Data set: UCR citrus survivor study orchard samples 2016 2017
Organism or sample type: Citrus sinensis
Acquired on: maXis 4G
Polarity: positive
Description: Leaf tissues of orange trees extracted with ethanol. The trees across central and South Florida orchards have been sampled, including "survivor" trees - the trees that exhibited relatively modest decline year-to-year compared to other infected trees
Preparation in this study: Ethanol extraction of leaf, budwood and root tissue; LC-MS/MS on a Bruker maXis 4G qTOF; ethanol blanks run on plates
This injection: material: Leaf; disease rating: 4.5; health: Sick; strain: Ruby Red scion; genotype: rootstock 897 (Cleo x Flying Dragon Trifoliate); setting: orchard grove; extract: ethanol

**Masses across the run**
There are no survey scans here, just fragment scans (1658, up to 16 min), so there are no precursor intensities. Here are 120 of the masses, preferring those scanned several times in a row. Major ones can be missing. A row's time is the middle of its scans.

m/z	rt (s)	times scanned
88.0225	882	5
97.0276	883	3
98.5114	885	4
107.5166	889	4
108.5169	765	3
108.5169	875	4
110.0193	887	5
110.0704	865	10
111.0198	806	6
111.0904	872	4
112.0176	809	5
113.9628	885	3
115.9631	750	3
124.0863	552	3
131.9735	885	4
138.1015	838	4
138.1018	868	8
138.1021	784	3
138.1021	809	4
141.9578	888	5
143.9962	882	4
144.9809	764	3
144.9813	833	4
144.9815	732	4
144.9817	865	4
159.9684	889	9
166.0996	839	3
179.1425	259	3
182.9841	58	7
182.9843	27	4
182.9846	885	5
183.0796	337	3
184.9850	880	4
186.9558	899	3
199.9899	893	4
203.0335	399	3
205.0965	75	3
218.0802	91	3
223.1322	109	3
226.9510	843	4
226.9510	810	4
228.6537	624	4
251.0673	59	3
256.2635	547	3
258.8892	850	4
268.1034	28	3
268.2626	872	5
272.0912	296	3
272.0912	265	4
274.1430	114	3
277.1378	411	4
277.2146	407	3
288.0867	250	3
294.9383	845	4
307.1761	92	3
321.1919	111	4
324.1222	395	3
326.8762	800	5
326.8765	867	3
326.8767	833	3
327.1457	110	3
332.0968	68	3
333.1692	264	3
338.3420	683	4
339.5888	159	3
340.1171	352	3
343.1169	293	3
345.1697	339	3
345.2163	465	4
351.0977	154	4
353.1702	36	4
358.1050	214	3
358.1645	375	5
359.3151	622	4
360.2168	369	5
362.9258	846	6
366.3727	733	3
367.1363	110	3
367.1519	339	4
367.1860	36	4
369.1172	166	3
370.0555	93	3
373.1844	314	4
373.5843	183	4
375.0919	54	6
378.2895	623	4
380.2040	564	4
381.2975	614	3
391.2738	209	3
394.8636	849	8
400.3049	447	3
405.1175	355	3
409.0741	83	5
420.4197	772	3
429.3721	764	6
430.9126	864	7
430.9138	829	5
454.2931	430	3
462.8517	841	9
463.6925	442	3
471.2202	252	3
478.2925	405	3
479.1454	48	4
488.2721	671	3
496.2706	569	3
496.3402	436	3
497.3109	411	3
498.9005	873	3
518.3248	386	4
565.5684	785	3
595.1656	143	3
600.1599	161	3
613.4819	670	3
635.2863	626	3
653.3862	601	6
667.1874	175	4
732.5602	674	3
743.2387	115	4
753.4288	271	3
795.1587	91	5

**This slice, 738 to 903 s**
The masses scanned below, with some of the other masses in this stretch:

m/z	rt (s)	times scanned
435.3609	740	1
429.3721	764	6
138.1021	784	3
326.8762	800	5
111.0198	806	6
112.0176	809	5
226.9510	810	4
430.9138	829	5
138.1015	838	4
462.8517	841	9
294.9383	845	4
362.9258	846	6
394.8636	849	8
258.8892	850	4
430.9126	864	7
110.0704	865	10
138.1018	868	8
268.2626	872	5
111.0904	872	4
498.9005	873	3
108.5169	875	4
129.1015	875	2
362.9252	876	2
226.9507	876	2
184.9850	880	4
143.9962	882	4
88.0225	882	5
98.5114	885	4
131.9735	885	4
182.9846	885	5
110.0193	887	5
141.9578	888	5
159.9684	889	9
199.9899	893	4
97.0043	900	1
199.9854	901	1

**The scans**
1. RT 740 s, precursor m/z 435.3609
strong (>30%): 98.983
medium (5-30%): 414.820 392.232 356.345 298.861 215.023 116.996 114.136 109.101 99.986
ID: The ion is C24H52O4P+. Estimated probability 0.97. Class: Organic phosphoric acids and derivatives.
Candidates for C24H51O4P [M+H]+, with the chance of each: Tris(2-ethylhexyl)phosphate, CCCCC(CC)COP(=O)(OCC(CC)CCCC)OCC(CC)CCCC (0.25); didodecyl hydrogen phosphate, CCCCCCCCCCCCOP(=O)(O)OCCCCCCCCCCCC (0.05); trioctyl phosphate, CCCCCCCCOP(=O)(OCCCCCCCC)OCCCCCCCC (0.03); none of these (0.67)
Fragment ions: 98.983 H4O4P+; 109.101 C8H13+

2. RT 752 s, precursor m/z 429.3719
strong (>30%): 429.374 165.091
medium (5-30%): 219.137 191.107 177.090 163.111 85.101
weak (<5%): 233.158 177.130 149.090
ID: The ion is C29H49O2+. Estimated probability 0.97.
Fragment ions: 85.101 C6H13+; 163.111 C11H15O+; 165.091 C10H13O2+; 177.090 C11H13O2+; 191.107 C12H15O2+; 219.137 C14H19O2+; 429.374 C29H49O2+ (precursor)

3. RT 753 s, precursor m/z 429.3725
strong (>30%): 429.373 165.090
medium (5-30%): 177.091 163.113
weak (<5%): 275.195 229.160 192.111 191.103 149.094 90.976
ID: The ion is C29H49O2+. Estimated probability 0.96.
Fragment ions: 163.113 C11H15O+; 165.090 C10H13O2+; 177.091 C11H13O2+; 229.160 C16H21O+; 429.373 C29H49O2+ (precursor)

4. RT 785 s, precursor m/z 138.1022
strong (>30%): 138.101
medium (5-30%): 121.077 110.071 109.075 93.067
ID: C7H12N3+; most likely C7H11N3 as [M+H]+. No structure assigned. Estimated probability 0.92.
Candidates for C7H11N3 [M+H]+, with the chance of each: 8-methyl-2,5-diazabicyclo[4.1.1]octa-2,4-dien-7-amine, CC1C2N=CC=NC1C2N (0.40); 1,2,3,5-tetrahydropyrazolo[1,5-a]pyridin-4-amine, NC1=C2CCNN2C=CC1 (0.11); 5-(2-iminoethylidene)-3,4-dihydro-2H-pyridin-6-amine, N=CC=C1CCCN=C1N (0.08); none of these (0.41)
Fragment ions: 109.075 C6H9N2+ loss of CH3N; 110.071 C5H8N3+ loss of C2H4; 138.101 C7H12N3+ (precursor)

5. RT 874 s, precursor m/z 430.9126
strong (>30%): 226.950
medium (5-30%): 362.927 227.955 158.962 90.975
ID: Likely salt cluster ion. Estimated probability 0.80.

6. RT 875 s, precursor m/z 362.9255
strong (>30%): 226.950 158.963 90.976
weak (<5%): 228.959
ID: Likely salt cluster ion. Estimated probability 0.80.

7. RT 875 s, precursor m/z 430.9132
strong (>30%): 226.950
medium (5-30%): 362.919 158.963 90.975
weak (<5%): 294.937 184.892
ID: Likely salt cluster ion. Estimated probability 0.80.

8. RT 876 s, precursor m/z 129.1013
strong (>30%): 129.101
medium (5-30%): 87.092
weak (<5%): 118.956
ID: C6H13N2O+; most likely C6H12N2O as [M+H]+. No structure assigned. This scan alone may not settle the call. Estimated probability 0.72.
Candidates for C6H12N2O [M+H]+, with the chance of each: 1-Acetylpiperazine, CC(=O)N1CCNCC1 (0.15); none of these (0.85)
Fragment ions: 87.092 C4H11N2+ loss of C2H2O; 129.101 C6H13N2O+ (precursor)

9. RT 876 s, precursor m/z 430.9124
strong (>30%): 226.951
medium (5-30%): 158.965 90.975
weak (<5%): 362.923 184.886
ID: Likely salt cluster ion. Estimated probability 0.80.

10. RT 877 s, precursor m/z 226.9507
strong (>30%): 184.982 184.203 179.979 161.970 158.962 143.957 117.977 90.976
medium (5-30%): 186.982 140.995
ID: Likely salt cluster ion. This scan alone may not settle the call. Estimated probability 0.78.

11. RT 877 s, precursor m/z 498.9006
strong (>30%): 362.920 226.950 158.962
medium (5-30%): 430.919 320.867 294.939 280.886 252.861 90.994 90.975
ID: Likely salt cluster ion. Estimated probability 0.80.

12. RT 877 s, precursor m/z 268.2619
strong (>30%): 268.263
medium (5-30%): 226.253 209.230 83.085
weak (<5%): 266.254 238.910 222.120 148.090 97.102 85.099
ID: Ion formula probably C17H34NO+.

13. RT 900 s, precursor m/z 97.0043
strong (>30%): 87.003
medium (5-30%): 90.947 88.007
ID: Ion formula probably CH6O3P+. Much of the strong signal is not assigned to this ion.

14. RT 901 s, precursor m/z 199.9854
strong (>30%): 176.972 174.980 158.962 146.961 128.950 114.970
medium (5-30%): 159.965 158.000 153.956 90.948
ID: Likely inorganic or metal-containing ion. This scan alone may not settle the call. Estimated probability 0.78.

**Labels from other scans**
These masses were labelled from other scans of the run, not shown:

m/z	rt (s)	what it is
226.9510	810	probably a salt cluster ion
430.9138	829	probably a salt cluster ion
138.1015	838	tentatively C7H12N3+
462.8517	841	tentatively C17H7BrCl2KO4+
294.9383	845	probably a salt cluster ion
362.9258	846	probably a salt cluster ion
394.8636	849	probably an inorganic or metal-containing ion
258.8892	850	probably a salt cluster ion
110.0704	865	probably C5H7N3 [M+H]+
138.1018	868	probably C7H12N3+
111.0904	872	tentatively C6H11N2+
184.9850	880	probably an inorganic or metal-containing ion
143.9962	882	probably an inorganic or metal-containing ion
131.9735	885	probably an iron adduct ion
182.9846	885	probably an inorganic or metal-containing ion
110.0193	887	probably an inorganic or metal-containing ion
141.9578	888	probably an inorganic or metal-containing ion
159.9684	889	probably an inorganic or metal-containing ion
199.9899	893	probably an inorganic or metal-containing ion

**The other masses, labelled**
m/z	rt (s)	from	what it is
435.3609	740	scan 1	C24H52O4P+
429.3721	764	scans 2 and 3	C29H49O2+
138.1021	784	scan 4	probably C7H11N3 [M+H]+
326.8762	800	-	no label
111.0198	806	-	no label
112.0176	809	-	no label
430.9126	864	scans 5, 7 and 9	probably a salt cluster ion
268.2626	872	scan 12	tentatively C17H34NO+
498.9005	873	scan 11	probably a salt cluster ion
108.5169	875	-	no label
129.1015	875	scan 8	probably C6H12N2O [M+H]+
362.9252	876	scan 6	probably a salt cluster ion
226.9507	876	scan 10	probably a salt cluster ion
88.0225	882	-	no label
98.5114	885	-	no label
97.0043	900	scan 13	tentatively CH6O3P+ (the spectrum may be mixed)
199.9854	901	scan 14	probably an inorganic or metal-containing ion